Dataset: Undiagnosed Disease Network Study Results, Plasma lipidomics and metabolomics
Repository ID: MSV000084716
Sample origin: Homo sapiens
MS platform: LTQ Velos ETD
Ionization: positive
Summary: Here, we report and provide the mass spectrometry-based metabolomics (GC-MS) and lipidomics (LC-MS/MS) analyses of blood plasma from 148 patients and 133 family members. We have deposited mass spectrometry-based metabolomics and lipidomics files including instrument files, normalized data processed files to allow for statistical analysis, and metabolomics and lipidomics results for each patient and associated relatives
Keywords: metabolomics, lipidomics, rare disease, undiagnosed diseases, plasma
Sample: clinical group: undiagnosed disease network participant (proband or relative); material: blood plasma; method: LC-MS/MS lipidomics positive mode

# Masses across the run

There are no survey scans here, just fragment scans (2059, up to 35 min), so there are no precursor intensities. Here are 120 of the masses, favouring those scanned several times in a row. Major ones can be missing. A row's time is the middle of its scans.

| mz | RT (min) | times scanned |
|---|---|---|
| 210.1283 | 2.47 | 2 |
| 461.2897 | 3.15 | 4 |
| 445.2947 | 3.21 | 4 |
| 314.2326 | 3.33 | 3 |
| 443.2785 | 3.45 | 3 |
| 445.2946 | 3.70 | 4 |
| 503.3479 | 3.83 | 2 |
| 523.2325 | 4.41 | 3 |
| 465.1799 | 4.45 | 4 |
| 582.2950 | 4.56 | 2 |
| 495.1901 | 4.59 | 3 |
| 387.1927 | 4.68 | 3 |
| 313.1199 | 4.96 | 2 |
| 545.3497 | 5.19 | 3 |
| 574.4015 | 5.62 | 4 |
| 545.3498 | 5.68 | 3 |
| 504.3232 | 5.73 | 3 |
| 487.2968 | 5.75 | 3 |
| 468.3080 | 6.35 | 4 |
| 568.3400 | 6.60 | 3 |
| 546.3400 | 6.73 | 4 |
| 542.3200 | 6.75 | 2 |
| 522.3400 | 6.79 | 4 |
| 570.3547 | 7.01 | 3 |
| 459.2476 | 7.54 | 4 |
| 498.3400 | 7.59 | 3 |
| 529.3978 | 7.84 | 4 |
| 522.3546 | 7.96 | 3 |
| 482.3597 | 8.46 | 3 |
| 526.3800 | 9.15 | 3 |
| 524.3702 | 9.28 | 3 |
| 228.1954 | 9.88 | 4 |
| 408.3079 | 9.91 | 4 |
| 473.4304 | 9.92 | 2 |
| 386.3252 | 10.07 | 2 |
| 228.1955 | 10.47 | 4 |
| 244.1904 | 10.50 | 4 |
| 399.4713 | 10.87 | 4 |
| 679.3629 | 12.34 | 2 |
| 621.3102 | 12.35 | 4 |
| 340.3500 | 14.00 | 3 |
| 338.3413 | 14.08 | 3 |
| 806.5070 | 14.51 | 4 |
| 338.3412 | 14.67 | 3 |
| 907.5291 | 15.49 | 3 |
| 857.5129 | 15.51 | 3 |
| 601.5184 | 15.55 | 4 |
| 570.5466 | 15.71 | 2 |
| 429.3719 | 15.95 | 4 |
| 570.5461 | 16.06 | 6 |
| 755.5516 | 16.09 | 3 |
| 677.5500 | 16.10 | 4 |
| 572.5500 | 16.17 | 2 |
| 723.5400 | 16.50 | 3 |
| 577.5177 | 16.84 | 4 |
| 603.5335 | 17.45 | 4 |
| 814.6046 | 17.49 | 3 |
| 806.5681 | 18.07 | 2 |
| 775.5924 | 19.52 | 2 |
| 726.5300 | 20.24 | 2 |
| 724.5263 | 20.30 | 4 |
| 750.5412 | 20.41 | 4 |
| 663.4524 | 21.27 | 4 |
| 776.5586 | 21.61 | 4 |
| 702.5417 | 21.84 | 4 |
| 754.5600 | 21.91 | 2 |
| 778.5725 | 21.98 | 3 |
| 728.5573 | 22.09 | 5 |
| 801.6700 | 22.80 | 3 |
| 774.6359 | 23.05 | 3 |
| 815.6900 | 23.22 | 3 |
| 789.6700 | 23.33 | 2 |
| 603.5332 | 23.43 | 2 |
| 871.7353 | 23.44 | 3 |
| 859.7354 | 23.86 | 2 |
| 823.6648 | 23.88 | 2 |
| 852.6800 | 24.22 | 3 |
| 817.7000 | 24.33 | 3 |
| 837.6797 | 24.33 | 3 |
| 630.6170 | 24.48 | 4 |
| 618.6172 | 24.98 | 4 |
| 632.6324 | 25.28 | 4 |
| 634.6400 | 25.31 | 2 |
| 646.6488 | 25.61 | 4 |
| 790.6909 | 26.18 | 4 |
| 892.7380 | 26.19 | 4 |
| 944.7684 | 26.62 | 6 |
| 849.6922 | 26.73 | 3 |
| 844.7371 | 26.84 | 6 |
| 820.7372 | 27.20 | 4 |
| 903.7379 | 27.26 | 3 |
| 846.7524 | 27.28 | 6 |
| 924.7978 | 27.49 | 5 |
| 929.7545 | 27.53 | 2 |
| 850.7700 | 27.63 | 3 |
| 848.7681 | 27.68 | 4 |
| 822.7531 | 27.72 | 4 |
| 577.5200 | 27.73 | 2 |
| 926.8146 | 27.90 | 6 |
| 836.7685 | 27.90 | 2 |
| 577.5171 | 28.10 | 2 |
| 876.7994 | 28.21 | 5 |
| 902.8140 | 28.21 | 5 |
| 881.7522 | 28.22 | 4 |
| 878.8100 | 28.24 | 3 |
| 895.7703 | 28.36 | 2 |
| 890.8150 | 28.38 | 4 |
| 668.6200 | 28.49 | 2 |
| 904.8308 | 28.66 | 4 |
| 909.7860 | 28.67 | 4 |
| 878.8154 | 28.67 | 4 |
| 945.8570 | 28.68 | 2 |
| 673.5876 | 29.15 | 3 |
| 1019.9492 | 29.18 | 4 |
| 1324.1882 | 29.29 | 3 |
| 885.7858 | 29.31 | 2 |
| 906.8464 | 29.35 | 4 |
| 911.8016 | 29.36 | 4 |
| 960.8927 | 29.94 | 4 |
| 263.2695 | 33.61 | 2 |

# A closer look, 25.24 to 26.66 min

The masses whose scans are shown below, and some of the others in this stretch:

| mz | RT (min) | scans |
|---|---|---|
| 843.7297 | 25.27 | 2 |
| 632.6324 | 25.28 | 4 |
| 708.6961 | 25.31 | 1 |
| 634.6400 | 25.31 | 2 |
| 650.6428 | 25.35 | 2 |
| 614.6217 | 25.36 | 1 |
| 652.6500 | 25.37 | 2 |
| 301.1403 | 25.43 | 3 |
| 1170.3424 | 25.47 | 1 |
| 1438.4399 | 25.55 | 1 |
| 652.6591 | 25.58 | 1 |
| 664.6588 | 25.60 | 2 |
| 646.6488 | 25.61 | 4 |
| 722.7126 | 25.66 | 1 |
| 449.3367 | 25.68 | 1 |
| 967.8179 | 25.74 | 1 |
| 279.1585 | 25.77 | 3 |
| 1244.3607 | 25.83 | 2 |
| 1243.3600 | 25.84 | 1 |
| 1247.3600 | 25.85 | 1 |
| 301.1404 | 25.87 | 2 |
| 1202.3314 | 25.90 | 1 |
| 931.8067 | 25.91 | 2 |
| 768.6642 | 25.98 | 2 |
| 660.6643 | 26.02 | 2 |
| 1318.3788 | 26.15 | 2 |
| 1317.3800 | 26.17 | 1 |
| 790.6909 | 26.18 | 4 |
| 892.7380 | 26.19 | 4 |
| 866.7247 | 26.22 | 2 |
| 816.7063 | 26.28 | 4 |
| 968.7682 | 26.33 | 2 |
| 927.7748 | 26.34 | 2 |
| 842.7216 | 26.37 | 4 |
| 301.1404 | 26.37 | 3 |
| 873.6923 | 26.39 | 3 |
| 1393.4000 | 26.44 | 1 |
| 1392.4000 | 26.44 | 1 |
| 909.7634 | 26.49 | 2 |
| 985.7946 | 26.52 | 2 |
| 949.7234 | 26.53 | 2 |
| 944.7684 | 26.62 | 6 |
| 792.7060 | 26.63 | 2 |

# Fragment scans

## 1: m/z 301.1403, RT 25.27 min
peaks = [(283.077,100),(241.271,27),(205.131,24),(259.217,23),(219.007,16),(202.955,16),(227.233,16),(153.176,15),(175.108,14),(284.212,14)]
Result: Ion formula probably C16H22NaO4+. A better scan would help confirm this. Some main peaks are unassigned, so the spectrum may be mixed.

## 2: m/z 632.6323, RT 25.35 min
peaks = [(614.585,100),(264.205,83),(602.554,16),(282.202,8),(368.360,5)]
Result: Ion formula probably C42H82NO2+. A better scan would help confirm this. Some main peaks are unassigned, so the spectrum may be mixed.

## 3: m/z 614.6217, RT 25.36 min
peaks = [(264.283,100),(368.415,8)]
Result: Ion formula probably C42H80NO+. A better scan would help confirm this.

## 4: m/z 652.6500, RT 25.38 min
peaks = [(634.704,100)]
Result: Ion formula probably C42H84NO3+. The selected precursor is its M+2 isotope peak.

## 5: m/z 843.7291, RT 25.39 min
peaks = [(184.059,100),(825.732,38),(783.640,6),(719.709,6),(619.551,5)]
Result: Ion formula probably C49H100N2O6P+.

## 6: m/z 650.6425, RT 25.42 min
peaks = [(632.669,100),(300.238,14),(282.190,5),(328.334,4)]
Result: Composition C42H84NO3+; not identified further. A better scan would help confirm this. Some main peaks are unassigned, so the spectrum may be mixed.

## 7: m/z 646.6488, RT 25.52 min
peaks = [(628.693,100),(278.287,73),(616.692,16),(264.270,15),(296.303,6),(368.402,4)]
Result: Ion formula probably C43H84NO2+. Some main peaks are unassigned, so the spectrum may be mixed.

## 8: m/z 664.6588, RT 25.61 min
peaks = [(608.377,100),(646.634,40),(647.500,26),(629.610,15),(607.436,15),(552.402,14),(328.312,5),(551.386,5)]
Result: Ion formula probably C43H86NO3+. A better scan would help confirm this. Some main peaks are unassigned, so the spectrum may be mixed.

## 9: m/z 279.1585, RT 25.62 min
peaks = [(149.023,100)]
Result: Ion C16H23O4+, likely [M+H]+ of C16H22O4; structure open. Class: Benzene and substituted derivatives.
Structure candidates for C16H22O4 [M+H]+, most likely first: 0.29 Dibutyl phthalate, CCCCOC(=O)c1ccccc1C(=O)OCCCC | 0.08 Diisobutyl phthalate, CC(C)COC(=O)c1ccccc1C(=O)OCC(C)C | 0.07 Octyl hydrogen phthalate, CCCCCCCCOC(=O)c1ccccc1C(=O)O | 0.56 other

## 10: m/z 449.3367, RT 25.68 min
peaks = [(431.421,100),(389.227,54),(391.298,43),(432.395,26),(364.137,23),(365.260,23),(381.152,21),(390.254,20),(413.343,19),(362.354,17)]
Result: Ion formula probably C26H45N2O4+. A better scan would help confirm this. Some main peaks are unassigned, so the spectrum may be mixed.

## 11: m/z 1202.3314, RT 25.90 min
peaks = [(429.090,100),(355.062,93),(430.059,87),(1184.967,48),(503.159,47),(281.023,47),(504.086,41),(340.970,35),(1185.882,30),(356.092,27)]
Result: Likely siloxane background ion. A better scan would help confirm this.

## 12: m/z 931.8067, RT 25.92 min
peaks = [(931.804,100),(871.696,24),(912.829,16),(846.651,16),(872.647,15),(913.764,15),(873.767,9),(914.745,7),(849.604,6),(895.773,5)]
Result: Ion formula probably C57H107N2O7+. Another ion of the same compound would help confirm this.

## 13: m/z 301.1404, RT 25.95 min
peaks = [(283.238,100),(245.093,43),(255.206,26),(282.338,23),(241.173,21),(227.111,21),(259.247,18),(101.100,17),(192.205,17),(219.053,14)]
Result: Ion formula probably C16H22NaO4+. A better scan would help confirm this. Some main peaks are unassigned, so the spectrum may be mixed.

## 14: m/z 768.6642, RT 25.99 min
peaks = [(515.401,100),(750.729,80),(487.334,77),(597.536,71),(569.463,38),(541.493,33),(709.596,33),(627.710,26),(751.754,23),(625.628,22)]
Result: Ion formula probably C53H86NO2+. A better scan would help confirm this.

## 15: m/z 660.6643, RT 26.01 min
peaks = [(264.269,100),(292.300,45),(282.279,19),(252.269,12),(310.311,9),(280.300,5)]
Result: Cer 44:1;O2, C44H87NO3, [M+H-H2O]+; ceramide by its class-specific fragments.

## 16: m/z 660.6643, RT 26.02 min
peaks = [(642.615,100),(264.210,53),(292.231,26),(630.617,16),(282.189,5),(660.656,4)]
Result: Composition C44H86NO2+; not identified further. A better scan would help confirm this. Some main peaks are unassigned, so the spectrum may be mixed.

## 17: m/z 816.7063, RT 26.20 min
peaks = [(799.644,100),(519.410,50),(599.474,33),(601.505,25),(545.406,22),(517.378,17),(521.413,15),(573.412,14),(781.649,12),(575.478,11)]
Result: Composition C51H94NO6+; not identified further. A better scan would help confirm this. Some main peaks are unassigned, so the spectrum may be mixed.

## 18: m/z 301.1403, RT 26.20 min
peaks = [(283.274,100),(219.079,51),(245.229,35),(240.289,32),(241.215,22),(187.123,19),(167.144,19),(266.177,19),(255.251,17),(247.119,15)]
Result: Ion formula probably C16H22NaO4+. A better scan would help confirm this. Some main peaks are unassigned, so the spectrum may be mixed.

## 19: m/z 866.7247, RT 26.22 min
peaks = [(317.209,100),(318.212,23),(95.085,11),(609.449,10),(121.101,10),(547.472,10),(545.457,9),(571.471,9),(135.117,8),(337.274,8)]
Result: Composition C55H96NO6+; not identified further.

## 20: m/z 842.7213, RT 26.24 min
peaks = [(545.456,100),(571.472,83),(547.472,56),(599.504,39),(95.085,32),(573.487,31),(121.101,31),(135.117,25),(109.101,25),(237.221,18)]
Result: triacylglycerol; TG 50:5; C53H92O6; [M+NH4]+.

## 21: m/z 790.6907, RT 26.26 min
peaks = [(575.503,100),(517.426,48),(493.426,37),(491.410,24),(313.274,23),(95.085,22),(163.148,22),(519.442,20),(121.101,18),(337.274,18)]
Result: [M+NH4]+ of TG 46:3, C49H88O6 (rule-based lipid annotation).

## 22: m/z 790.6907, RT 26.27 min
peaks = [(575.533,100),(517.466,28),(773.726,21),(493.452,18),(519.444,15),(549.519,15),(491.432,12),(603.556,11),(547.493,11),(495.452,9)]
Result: Ion formula probably C49H92NO6+. Some main peaks are unassigned, so the spectrum may be mixed.

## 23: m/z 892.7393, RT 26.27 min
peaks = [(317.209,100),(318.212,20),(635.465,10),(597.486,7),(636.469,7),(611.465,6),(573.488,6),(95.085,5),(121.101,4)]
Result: Composition C57H98NO6+; not identified further.

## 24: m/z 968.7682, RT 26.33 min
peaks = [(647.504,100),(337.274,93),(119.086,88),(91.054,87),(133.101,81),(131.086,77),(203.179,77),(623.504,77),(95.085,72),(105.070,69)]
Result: [M+NH4]+ of TG 60:12, C63H98O6 (rule-based lipid annotation). Sum composition; the individual chains are not resolved.

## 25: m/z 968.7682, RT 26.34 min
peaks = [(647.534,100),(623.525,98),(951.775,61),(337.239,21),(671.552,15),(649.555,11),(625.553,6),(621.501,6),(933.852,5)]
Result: Ion formula probably C63H102NO6+.

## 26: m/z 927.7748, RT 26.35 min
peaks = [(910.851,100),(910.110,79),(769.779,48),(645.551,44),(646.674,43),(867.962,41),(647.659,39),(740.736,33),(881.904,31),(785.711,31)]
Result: Ion formula probably C57H103N2O7+. Another ion of the same compound would help confirm this.

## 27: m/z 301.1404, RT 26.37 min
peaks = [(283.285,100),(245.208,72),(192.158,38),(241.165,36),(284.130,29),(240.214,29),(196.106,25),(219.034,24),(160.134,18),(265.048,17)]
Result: Ion formula probably C16H22NaO4+. A better scan would help confirm this. Some main peaks are unassigned, so the spectrum may be mixed.

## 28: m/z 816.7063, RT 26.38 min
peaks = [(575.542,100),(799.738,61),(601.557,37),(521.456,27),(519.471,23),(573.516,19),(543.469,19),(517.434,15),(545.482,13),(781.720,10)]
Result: Composition C51H94NO6+; not identified further.

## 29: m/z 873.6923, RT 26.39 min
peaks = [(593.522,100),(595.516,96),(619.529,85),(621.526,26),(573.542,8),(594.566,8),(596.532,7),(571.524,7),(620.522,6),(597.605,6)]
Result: Composition C55H94NaO6+; not identified further. A better scan would help confirm this.

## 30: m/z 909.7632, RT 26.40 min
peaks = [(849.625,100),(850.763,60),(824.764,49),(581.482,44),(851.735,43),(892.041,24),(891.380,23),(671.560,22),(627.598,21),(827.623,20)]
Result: Ion formula probably C57H101N2O6+. Another ion of the same compound would help confirm this.

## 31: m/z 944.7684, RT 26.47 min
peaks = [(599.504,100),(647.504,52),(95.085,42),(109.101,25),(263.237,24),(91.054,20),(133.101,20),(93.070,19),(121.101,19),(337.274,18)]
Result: [M+NH4]+ of TG 58:10, C61H98O6 (rule-based lipid annotation).

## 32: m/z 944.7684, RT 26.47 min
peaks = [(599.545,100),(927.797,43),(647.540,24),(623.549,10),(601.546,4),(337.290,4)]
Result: Ion formula probably C61H102NO6+.

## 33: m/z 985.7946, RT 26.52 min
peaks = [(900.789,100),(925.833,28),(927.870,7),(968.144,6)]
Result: Ion formula probably C63H105N2O6+. Another ion of the same compound would help confirm this.

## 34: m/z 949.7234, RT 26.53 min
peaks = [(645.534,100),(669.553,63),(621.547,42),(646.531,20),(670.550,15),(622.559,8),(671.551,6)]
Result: Ion formula probably C61H98NaO6+.

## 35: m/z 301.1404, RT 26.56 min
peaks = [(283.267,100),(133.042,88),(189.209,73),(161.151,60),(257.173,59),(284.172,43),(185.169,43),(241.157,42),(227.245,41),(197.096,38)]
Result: Ion formula probably C16H22NaO4+. A better scan would help confirm this. Some main peaks are unassigned, so the spectrum may be mixed.

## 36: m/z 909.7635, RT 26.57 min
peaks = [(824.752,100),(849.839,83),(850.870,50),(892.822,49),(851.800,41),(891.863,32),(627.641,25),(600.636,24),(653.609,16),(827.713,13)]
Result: Ion formula probably C57H101N2O6+. Another ion of the same compound would help confirm this.

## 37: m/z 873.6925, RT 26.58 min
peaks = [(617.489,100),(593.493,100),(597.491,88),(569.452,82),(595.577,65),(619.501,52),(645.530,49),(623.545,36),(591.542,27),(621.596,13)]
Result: Ion formula probably C55H94NaO6+.

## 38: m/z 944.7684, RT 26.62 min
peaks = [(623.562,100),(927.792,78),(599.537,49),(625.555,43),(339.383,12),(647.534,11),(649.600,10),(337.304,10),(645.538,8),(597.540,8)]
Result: Ion C61H102NO6+, likely [M+NH4]+ of C61H98O6; structure open. Class: Glycerolipids. A better scan would help confirm this.

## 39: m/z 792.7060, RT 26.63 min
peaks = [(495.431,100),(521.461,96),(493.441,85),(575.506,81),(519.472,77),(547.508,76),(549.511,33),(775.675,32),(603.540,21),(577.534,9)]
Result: Composition C49H94NO6+; not identified further.

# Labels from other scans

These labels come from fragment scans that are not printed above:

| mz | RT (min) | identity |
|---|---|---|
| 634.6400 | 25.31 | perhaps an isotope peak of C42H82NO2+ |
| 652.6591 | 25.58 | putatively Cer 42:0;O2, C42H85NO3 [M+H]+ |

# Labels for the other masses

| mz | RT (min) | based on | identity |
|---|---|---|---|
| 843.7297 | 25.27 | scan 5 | tentatively C49H100N2O6P+ |
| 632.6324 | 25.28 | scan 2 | tentatively C42H82NO2+ (the spectrum may be mixed) |
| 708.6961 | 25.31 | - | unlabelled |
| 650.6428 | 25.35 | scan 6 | probably C42H84NO3+ (the spectrum may be mixed) |
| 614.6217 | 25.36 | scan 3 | tentatively C42H80NO+ |
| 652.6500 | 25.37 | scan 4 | perhaps an isotope peak of C42H84NO3+ |
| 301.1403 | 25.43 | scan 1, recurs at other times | tentatively C16H22NaO4+ (the spectrum may be mixed) (perhaps background, or a peak's tail) |
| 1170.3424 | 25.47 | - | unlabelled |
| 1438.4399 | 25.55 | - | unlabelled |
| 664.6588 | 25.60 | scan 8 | tentatively C43H86NO3+ (the spectrum may be mixed) |
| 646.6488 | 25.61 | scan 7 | tentatively C43H84NO2+ (the spectrum may be mixed) |
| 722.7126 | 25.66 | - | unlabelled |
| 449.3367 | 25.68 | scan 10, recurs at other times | tentatively C26H45N2O4+ (the spectrum may be mixed) (perhaps background, or a peak's tail) |
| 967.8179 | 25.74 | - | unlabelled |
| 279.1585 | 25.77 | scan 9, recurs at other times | probably C16H22O4 [M+H]+ (perhaps background, or a peak's tail) |
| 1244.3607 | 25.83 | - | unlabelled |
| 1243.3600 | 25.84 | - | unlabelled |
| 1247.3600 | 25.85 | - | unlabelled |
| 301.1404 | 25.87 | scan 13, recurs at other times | tentatively C16H22NaO4+ (the spectrum may be mixed) (perhaps background, or a peak's tail) |
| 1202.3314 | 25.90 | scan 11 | probably a siloxane background ion |
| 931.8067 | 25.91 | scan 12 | tentatively C57H107N2O7+ |
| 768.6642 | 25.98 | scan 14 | tentatively C53H86NO2+ |
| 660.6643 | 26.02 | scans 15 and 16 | Cer 44:1;O2, C44H87NO3 [M+H-H2O]+ |
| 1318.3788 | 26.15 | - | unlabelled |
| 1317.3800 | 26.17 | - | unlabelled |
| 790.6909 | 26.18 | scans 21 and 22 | TG 46:3, C49H88O6 [M+NH4]+ |
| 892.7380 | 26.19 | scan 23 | probably C57H98NO6+ |
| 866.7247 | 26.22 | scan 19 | probably C55H96NO6+ |
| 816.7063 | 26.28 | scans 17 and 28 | probably C51H94NO6+ (the spectrum may be mixed) |
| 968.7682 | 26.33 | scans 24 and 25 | TG 60:12, C63H98O6 [M+NH4]+ |
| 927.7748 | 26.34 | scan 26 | tentatively C57H103N2O7+ |
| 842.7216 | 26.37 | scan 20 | TG 50:5, C53H92O6 [M+NH4]+ |
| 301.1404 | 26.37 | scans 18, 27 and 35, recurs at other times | tentatively C16H22NaO4+ (the spectrum may be mixed) (perhaps background, or a peak's tail) |
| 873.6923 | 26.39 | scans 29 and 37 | probably C55H94NaO6+ |
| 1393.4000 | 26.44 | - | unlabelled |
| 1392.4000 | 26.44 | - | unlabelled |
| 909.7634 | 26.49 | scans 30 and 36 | tentatively C57H101N2O6+ |
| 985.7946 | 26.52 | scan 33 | tentatively C63H105N2O6+ |
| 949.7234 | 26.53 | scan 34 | tentatively C61H98NaO6+ |
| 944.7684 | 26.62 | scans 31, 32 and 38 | TG 58:10, C61H98O6 [M+NH4]+ |
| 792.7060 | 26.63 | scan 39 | probably C49H94NO6+ |